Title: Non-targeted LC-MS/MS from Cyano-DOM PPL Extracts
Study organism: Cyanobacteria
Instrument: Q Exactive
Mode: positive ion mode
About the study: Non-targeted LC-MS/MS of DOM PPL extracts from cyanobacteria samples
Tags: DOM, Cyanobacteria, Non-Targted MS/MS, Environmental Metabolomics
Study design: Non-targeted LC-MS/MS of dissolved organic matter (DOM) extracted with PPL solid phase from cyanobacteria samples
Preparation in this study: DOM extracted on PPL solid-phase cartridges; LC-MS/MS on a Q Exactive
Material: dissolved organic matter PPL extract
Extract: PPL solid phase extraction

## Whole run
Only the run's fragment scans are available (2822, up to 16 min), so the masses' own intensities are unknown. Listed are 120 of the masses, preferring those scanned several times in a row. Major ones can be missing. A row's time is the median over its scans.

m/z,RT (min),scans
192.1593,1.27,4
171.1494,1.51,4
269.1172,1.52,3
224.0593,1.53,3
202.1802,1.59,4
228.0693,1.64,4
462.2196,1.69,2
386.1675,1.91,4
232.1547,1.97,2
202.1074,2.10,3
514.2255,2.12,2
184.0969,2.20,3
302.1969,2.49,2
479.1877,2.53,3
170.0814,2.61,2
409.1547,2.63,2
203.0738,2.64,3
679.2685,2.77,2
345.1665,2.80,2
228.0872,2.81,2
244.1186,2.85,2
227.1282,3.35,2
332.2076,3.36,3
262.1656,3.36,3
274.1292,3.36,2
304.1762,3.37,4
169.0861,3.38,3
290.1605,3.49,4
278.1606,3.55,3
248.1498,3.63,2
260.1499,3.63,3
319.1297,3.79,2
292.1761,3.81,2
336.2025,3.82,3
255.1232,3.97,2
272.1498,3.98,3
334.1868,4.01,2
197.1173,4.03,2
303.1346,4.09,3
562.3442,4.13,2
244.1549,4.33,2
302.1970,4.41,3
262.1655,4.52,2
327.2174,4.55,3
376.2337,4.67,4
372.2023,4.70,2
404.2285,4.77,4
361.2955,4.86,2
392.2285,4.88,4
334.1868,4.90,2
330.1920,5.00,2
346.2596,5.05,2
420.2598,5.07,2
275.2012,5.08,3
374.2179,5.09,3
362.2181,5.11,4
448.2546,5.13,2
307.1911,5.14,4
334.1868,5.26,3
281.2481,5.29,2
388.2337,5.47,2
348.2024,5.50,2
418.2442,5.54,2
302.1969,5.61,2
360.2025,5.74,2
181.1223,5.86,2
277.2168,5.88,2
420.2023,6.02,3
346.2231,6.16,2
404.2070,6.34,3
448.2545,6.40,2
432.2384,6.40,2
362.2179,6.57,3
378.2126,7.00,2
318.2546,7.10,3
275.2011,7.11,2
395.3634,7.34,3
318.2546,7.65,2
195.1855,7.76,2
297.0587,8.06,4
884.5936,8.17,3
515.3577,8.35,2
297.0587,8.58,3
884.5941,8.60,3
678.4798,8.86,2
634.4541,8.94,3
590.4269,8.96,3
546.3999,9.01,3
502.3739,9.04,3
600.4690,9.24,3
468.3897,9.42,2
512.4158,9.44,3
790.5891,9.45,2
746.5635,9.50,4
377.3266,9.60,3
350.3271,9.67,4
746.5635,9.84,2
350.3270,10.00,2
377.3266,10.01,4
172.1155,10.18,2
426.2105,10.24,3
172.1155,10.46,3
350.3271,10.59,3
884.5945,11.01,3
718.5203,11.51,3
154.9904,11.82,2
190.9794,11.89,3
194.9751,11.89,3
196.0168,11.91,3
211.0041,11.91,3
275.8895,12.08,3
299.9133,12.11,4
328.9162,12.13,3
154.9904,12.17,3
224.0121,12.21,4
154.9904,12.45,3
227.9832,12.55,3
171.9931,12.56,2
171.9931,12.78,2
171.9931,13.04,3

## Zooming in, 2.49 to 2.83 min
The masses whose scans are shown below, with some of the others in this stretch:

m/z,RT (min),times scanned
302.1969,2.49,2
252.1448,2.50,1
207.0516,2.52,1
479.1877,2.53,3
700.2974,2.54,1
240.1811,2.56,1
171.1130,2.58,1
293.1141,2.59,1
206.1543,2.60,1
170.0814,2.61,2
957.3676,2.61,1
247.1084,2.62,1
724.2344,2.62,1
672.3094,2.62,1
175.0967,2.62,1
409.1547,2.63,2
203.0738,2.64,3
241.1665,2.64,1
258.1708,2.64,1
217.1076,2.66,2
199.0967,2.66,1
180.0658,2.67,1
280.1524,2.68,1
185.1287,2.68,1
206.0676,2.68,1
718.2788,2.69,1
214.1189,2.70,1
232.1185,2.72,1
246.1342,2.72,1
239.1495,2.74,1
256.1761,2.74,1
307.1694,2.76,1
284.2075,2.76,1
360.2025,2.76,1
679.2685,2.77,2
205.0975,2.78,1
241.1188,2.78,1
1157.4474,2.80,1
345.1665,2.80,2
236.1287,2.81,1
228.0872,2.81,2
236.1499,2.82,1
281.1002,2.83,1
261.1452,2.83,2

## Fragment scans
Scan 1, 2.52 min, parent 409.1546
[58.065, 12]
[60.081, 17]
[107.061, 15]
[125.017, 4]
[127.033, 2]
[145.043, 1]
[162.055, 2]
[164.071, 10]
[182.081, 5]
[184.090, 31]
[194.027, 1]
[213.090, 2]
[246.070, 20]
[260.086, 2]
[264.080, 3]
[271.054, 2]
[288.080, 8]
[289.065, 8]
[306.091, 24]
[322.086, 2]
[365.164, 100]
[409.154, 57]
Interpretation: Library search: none. Formula candidates: C18H25N4O5S+ 0.18. Neutral losses: CO2 to 365.164. By mass alone: 107.061 C6H7N2+, 60.081 C3H10N+, 58.065 C3H8N+.

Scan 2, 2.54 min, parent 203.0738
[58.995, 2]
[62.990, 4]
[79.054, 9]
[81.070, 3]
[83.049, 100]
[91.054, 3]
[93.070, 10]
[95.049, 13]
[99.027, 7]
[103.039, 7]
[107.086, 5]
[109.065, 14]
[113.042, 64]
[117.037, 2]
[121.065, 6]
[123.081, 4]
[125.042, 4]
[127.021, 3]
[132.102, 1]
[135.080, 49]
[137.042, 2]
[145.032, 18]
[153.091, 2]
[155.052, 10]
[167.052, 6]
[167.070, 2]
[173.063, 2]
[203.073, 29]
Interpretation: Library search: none. Formula candidates: C9H15O3S+ 0.86. If C9H15O3S+: fragments: 167.052 C9H11OS+, 155.052 C8H11OS+, 145.032 C6H9O2S+, 135.080 C9H11O+, 125.042 C7H9S+, 121.065 C8H9O+, 113.042 C6H9S+, 109.065 C7H9O+, 107.086 C8H11+, 103.039 C4H7O3+, 99.027 C5H7S+, 95.049 C6H7O+, 93.070 C7H9+, 83.049 C5H7O+, 79.054 C6H7+.

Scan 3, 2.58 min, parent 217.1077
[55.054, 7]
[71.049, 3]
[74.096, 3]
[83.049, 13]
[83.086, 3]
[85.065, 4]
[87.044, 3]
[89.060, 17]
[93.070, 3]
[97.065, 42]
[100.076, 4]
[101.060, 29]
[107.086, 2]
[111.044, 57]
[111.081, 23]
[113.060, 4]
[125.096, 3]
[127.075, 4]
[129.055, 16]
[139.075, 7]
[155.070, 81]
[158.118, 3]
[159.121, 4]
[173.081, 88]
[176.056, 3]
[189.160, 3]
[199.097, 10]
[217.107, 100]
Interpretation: Tentatively Lactone G (AA-DEG), O=C1CCCCC(=O)OCCOCCO1 or a related isomer (C10H16O5, [M+H]+). Estimated probability 0.60.
Ranked candidates for C10H16O5 [M+H]+: Lactone G (AA-DEG), O=C1CCCCC(=O)OCCOCCO1 0.30; none of these 0.70
Annotated peaks: 55.054 C4H7+ (C6H10O5 lost); 83.049 C5H7O+ (C5H10O4 lost); 85.065 C5H9O+ (C5H8O4 lost); 89.060 C4H9O2+ (C6H8O3 lost); 97.065 C6H9O+ (C4H8O4 lost); 101.060 C5H9O2+ (C5H8O3 lost); 111.044 C6H7O2+ (C4H10O3 lost); 111.081 C7H11O+ (C3H6O4 lost); 113.060 C6H9O2+ (C4H8O3 lost); 127.075 C7H11O2+ (C3H6O3 lost); 129.055 C6H9O3+ (C4H8O2 lost); 139.075 C8H11O2+ (C2H6O3 lost); 155.070 C8H11O3+ (C2H6O2 lost); 173.081 C8H13O4+ (C2H4O lost); 199.097 C10H15O4+ (H2O lost); 217.107 precursor

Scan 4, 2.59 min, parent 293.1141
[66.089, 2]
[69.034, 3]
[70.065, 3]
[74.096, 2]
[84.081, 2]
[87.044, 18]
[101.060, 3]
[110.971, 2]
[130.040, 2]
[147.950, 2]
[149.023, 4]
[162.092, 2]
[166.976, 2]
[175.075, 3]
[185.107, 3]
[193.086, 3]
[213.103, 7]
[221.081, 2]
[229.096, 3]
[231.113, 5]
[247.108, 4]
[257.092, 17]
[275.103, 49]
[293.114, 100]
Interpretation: Composition C14H17N2O5+; not identified further. Estimated probability 0.99.
Ranked candidates for C14H16N2O5 [M+H]+: O=C(O)C1C=CCC2=NC3C(C(=O)O)C=CCC3(O)NC21 0.18; CC1=CC(O)(c2ccc[n+]([O-])c2C)C(C(=O)O)=C(C)N1O 0.04; none of these 0.78
Annotated peaks: 69.034 C4H5O+; 70.065 C4H8N+; 84.081 C5H10N+; 87.044 C4H7O2+; 101.060 C5H9O2+ (C9H8N2O3 lost); 149.023 C8H5O3+ (C6H12N2O2 lost); 175.075 C11H11O2+ (C3H6N2O3 lost); 185.107 C12H13N2+ (C2H4O5 lost); 193.086 C11H13O3+ (C3H4N2O2 lost); 213.103 C13H13N2O+ (CH4O4 lost); 221.081 C12H13O4+ (C2H4N2O lost); 229.096 C13H13N2O2+ (CH2O2 + H2O lost); 231.113 C13H15N2O2+ (CH2O3 lost); 247.108 C13H15N2O3+ (CH2O2 lost); 257.092 C14H13N2O3+ (2 H2O lost); 275.103 C14H15N2O4+ (H2O lost); 293.114 precursor

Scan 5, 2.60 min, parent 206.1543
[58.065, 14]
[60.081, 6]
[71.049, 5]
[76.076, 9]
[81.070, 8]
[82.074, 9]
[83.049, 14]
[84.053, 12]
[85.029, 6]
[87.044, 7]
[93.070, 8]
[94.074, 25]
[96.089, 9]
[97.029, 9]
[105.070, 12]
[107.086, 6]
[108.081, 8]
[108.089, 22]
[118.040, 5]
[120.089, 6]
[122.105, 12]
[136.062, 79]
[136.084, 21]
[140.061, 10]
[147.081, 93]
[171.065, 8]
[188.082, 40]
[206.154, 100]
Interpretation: Tentative composition C13H20NO+.

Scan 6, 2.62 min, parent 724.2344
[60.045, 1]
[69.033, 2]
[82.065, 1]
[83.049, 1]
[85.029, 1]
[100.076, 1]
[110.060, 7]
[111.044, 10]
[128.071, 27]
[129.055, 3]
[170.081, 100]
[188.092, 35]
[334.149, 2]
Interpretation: Precursor ion composition C22H46NO25+; no structure assigned.
Annotated peaks: 111.044 C6H7O2+; 170.081 C8H12NO3+; 188.092 C8H14NO4+

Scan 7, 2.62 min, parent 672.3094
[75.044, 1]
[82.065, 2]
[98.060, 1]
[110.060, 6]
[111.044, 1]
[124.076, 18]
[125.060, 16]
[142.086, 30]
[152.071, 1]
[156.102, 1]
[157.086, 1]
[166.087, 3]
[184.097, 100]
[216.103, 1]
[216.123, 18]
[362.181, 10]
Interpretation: Likely formula C28H49NO17 ([M+H]+, ion C28H50NO17+). Estimated probability 0.87. Likely class: Organooxygen compounds.
Annotated peaks: 110.060 C6H8NO+; 124.076 C7H10NO+; 125.060 C7H9O2+; 142.086 C7H12NO2+; 184.097 C9H14NO3+; 216.123 C10H18NO4+; 362.181 C16H28NO8+

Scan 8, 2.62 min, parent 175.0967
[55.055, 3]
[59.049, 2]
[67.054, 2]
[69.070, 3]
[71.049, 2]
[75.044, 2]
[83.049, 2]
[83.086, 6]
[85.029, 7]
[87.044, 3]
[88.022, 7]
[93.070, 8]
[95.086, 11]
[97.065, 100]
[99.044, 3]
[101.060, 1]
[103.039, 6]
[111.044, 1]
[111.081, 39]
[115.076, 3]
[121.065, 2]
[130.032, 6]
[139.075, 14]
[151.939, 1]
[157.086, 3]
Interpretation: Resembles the [M+H-2H2O]+ spectrum of Mannitol (OCC(O)C(O)C(O)C(O)CO, m/z 147.0652); the precursor differs by +C2H4. That gives C8H15O4+. The formula is firmer than the structure.
Annotated peaks: 55.055 C4H7+ (C4H8O4 lost); 71.049 C4H7O+ (C4H8O3 lost); 83.049 C5H7O+ (C3H8O3 lost); 83.086 C6H11+ (C2H4O4 lost); 85.029 C4H5O2+ (C4H10O2 lost); 97.065 C6H9O+ (C2H6O3 lost); 99.044 C5H7O2+ (C3H8O2 lost); 111.044 C6H7O2+; 111.081 C7H11O+ (CH2O2 + H2O lost); 139.075 C8H11O2+ (2 H2O lost)

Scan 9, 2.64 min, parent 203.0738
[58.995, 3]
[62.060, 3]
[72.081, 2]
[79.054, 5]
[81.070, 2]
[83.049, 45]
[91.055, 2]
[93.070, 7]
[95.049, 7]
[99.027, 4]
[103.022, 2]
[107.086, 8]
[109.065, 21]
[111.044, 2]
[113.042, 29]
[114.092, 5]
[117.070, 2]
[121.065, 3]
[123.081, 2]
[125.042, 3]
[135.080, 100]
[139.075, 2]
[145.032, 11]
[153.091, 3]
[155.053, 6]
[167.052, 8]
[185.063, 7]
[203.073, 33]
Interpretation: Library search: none. Formula candidates: C9H15O3S+ 0.84. If C9H15O3S+: fragments: 185.063 C9H13O2S+, 167.052 C9H11OS+, 155.053 C8H11OS+, 145.032 C6H9O2S+, 135.080 C9H11O+, 113.042 C6H9S+, 109.065 C7H9O+, 107.086 C8H11+, 95.049 C6H7O+, 93.070 C7H9+, 83.049 C5H7O+, 79.054 C6H7+.

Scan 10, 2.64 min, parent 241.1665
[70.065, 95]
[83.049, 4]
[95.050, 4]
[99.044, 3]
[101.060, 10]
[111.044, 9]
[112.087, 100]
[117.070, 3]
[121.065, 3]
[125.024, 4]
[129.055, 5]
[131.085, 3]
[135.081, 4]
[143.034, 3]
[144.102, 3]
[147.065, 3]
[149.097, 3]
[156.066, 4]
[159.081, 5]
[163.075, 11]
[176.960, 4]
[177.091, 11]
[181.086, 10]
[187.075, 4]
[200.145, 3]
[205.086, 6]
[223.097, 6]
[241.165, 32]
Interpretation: Tentative composition C11H21N4O2+. A better scan would help confirm this. Estimated probability 0.64.
Annotated peaks: 70.065 C4H8N+ (C7H13N3O2 lost); 83.049 C5H7O+ (C6H14N4O lost); 101.060 C5H9O2+ (C6H12N4 lost); 111.044 C6H7O2+ (C5H14N4 lost); 112.087 C5H10N3+ (C6H11NO2 lost); 135.081 C9H11O+ (C2H10N4O lost); 241.165 precursor

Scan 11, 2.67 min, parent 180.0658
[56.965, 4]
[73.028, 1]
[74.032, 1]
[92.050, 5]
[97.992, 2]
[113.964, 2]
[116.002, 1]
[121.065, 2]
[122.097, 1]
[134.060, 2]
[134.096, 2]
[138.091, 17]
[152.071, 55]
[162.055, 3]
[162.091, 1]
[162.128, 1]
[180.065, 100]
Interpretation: Likely formula C9H9NO3 ([M+H]+, ion C9H10NO3+). Estimated probability 0.96.
Annotated peaks: 92.050 C6H6N+ (C3H4O3 lost); 152.071 C8H10NO2+ (CO lost); 162.055 C9H8NO2+ (H2O lost); 180.065 precursor

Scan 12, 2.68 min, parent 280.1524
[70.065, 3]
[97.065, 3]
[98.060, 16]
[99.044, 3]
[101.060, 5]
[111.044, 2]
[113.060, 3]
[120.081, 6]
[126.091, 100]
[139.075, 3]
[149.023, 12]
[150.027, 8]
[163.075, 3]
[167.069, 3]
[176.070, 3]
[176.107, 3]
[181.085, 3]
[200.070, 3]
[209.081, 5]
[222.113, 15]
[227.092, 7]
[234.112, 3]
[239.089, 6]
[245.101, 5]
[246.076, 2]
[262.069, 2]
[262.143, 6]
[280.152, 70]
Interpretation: Likely formula C13H23NO4 ([M+Na]+, ion C13H23NNaO4+). This ion alone may not settle the call. Estimated probability 0.91.
Annotated peaks: 98.060 C5H8NO+ (C8H15NaO3 lost); 101.060 C5H9O2+ (C8H14NNaO2 lost); 120.081 C8H10N+; 126.091 C7H12NO+ (C6H11NaO3 lost); 280.152 precursor

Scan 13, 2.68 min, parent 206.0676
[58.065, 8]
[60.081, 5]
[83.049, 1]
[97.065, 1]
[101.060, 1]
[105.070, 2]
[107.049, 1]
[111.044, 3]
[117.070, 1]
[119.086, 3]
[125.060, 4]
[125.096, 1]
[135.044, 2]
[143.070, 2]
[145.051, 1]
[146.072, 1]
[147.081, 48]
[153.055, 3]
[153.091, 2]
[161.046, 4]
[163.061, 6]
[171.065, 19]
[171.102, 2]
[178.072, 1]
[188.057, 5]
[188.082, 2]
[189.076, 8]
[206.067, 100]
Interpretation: Tentative composition C8H8N5O2+. This spectrum alone may not be enough to confirm it.

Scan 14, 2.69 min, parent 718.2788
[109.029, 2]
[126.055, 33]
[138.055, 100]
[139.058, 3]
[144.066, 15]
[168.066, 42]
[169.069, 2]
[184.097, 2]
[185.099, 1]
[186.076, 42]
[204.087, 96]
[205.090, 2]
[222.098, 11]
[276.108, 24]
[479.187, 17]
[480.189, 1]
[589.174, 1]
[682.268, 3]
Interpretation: Likely formula C28H47NO20 ([M+H]+, ion C28H48NO20+). Estimated probability 0.89.
Annotated peaks: 126.055 C6H8NO2+; 138.055 C7H8NO2+; 144.066 C6H10NO3+; 168.066 C8H10NO3+; 186.076 C8H12NO4+; 204.087 C8H14NO5+; 222.098 C8H16NO6+; 276.108 C11H18NO7+

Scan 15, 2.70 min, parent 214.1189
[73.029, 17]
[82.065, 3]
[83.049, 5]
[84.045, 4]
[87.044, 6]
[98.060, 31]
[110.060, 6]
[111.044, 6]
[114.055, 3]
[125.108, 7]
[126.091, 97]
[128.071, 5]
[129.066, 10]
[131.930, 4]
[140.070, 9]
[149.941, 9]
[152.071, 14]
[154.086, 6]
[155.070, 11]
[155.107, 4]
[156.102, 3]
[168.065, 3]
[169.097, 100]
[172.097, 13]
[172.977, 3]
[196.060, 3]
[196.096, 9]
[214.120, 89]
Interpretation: Likely formula C9H15N3O3 ([M+H]+, ion C9H16N3O3+). Estimated probability 0.91.
Ranked candidates for C9H15N3O3 [M+H]+: N'-[3-(2-oxopyrrolidin-1-yl)propyl]oxamide, NC(=O)C(=O)NCCCN1CCCC1=O 0.26; none of these 0.74
Annotated peaks: 73.029 C3H5O2+ (C6H11N3O lost); 83.049 C5H7O+ (C4H9N3O2 lost); 87.044 C4H7O2+ (C5H9N3O lost); 98.060 C5H8NO+ (C4H8N2O2 lost); 110.060 C6H8NO+ (C3H8N2O2 lost); 111.044 C6H7O2+ (C3H9N3O lost); 125.108 C7H13N2+ (C2H3NO3 lost); 126.091 C7H12NO+ (C2H4N2O2 lost); 128.071 C6H10NO2+ (C3H6N2O lost); 129.066 C5H9N2O2+ (C4H7NO lost); 140.070 C7H10NO2+ (C2H6N2O lost); 152.071 C8H10NO2+ (CH6N2O lost); 154.086 C8H12NO2+ (CH4N2O lost); 155.070 C8H11O3+ (CH5N3 lost); 169.097 C8H13N2O2+ (CH3NO lost); 172.097 C8H14NO3+ (CH2N2 lost); 214.120 precursor

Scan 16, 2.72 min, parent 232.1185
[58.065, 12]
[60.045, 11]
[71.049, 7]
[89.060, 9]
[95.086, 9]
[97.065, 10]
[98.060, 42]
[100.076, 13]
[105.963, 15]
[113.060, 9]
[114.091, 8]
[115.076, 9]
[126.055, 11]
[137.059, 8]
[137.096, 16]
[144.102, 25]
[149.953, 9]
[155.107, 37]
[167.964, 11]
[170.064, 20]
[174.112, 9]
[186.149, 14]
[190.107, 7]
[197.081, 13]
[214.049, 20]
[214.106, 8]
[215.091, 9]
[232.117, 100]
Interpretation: Likely formula C10H17NO5 ([M+H]+, ion C10H18NO5+). Estimated probability 0.75.
Annotated peaks: 58.065 C3H8N+ (C7H10O5 lost); 60.045 C2H6NO+ (C8H12O4 lost); 71.049 C4H7O+ (C6H11NO4 lost); 89.060 C4H9O2+ (C6H9NO3 lost); 95.086 C7H11+ (C3H7NO5 lost); 97.065 C6H9O+ (C4H9NO4 lost); 98.060 C5H8NO+ (C5H10O4 lost); 100.076 C5H10NO+ (C5H8O4 lost); 113.060 C6H9O2+ (C4H9NO3 lost); 114.091 C6H12NO+ (C4H6O4 lost); 115.076 C6H11O2+ (C4H7NO3 lost); 126.055 C6H8NO2+ (C4H10O3 lost); 137.059 C8H9O2+; 137.096 C9H13O+ (CH5NO4 lost); 144.102 C7H14NO2+ (C3H4O3 lost); 155.107 C9H15O2+ (CH3NO3 lost); 174.112 C8H16NO3+ (C2H2O2 lost); 190.107 C8H16NO4+ (C2H2O lost); 197.081 C10H13O4+ (H2O + NH3 lost); 214.106 C10H16NO4+ (H2O lost); 215.091 C10H15O5+ (NH3 lost); 232.117 precursor

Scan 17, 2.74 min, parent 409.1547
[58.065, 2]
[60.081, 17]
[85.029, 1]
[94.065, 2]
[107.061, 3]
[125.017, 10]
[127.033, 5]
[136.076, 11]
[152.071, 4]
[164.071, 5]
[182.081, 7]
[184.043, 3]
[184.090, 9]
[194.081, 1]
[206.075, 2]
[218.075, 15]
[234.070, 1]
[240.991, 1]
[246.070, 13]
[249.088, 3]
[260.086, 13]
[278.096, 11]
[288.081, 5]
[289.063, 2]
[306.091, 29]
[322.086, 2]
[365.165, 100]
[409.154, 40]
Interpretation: Tentative composition C18H25N4O5S+. Estimated probability 0.87.
Annotated peaks: 60.081 C3H10N+; 125.017 C5H5N2S+; 127.033 C5H7N2S+; 136.076 C8H10NO+; 164.071 C9H10NO2+; 182.081 C9H12NO3+; 184.090 C8H14N3S+; 218.075 C11H12N3S+ (C7H13NO5 lost); 246.070 C12H12N3OS+ (C6H13NO4 lost); 260.086 C13H14N3OS+ (C5H11NO4 lost); 278.096 C13H16N3O2S+ (C5H9NO3 lost); 288.081 C14H14N3O2S+ (C4H11NO3 lost); 306.091 C14H16N3O3S+ (C4H9NO2 lost); 365.165 C17H25N4O3S+ (CO2 lost); 409.154 precursor

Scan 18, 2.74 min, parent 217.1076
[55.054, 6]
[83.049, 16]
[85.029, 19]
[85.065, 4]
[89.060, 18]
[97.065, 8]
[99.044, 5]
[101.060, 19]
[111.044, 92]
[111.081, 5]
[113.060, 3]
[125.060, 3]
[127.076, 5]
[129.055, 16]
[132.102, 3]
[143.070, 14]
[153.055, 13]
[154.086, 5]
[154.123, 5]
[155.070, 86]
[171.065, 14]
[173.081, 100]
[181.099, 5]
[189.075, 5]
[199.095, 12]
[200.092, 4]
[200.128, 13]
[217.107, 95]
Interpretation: Tentatively Lactone G (AA-DEG), O=C1CCCCC(=O)OCCOCCO1 or a related isomer (C10H16O5, [M+H]+). Estimated probability 0.59.
Ranked candidates for C10H16O5 [M+H]+: Lactone G (AA-DEG), O=C1CCCCC(=O)OCCOCCO1 0.30; none of these 0.70
Annotated peaks: 55.054 C4H7+ (C6H10O5 lost); 83.049 C5H7O+ (C5H10O4 lost); 85.029 C4H5O2+ (C6H12O3 lost); 85.065 C5H9O+ (C5H8O4 lost); 89.060 C4H9O2+ (C6H8O3 lost); 97.065 C6H9O+ (C4H8O4 lost); 99.044 C5H7O2+ (C5H10O3 lost); 101.060 C5H9O2+ (C5H8O3 lost); 111.044 C6H7O2+ (C4H10O3 lost); 111.081 C7H11O+ (C3H6O4 lost); 127.076 C7H11O2+ (C3H6O3 lost); 129.055 C6H9O3+ (C4H8O2 lost); 143.070 C7H11O3+ (C3H6O2 lost); 153.055 C8H9O3+; 155.070 C8H11O3+ (C2H6O2 lost); 171.065 C8H11O4+ (C2H6O lost); 173.081 C8H13O4+ (C2H4O lost); 189.075 C8H13O5+ (C2H4 lost); 217.107 precursor

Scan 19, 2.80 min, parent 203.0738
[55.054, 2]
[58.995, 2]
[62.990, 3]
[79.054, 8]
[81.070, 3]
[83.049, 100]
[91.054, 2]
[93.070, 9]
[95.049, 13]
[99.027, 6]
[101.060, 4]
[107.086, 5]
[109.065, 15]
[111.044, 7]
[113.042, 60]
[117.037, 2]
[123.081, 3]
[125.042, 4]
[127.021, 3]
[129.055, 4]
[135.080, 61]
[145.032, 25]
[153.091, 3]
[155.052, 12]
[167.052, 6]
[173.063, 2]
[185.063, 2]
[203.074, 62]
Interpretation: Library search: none. Formula candidates: C9H15O3S+ 0.88. If C9H15O3S+: assigned ions: 167.052 C9H11OS+, 155.052 C8H11OS+, 145.032 C6H9O2S+, 135.080 C9H11O+, 125.042 C7H9S+, 113.042 C6H9S+, 111.044 C6H7O2+, 109.065 C7H9O+, 107.086 C8H11+, 101.060 C5H9O2+, 99.027 C5H7S+, 95.049 C6H7O+, 93.070 C7H9+, 83.049 C5H7O+, 79.054 C6H7+.

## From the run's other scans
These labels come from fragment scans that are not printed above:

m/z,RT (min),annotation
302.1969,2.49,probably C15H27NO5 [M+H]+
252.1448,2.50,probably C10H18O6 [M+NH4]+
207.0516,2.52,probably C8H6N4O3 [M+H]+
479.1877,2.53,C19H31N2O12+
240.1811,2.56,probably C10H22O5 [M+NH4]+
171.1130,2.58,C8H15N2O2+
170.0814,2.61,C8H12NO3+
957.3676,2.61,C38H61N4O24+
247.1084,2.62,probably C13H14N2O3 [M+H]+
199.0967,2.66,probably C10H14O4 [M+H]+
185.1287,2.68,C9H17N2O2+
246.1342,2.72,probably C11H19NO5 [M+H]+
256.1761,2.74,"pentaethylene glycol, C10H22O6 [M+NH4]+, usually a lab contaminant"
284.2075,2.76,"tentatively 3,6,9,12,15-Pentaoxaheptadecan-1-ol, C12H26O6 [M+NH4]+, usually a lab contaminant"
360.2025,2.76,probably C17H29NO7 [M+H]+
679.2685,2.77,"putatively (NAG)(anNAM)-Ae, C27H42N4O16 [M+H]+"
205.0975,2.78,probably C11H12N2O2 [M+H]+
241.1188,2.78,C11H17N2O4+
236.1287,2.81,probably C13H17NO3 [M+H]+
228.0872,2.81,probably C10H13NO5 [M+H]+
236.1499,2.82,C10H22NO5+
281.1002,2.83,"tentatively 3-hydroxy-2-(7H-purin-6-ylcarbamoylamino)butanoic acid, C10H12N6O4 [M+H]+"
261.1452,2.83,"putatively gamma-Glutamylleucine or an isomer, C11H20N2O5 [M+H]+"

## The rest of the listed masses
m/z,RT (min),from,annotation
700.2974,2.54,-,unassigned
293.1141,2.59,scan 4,C14H17N2O5+
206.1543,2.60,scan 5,tentatively C13H20NO+
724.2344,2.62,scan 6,C22H46NO25+
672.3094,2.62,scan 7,probably C28H49NO17 [M+H]+
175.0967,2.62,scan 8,C8H15O4+
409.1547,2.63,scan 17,tentatively C18H25N4O5S+
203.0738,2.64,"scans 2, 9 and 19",unassigned
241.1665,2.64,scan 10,tentatively C11H21N4O2+
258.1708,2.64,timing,probably [M+H]+ of the molecule that gives 280.1524 (C13H23NO4)
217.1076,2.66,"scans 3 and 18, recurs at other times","tentatively Lactone G (AA-DEG) or an isomer, C10H16O5 [M+H]+, usually a lab contaminant (perhaps background, or a peak's tail)"
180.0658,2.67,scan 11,probably C9H9NO3 [M+H]+
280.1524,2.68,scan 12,probably C13H23NO4 [M+Na]+
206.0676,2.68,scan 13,tentatively C8H8N5O2+
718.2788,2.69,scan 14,probably C28H47NO20 [M+H]+
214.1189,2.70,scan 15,probably C9H15N3O3 [M+H]+
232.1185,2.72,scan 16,probably C10H17NO5 [M+H]+
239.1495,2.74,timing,"probably [M+H]+ of the molecule that gives 256.1761 (pentaethylene glycol), usually a lab contaminant"
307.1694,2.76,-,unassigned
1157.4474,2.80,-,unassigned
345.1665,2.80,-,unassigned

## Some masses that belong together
- At 2.68 min, 2 masses probably come from one molecule, C13H23NO4: 280.1524 [M+Na]+ and 258.1708 [M+H]+.
- At 2.74 min, 2 masses probably come from one molecule, pentaethylene glycol (C10H22O6), usually a lab contaminant: 256.1761 [M+NH4]+ and 239.1495 [M+H]+.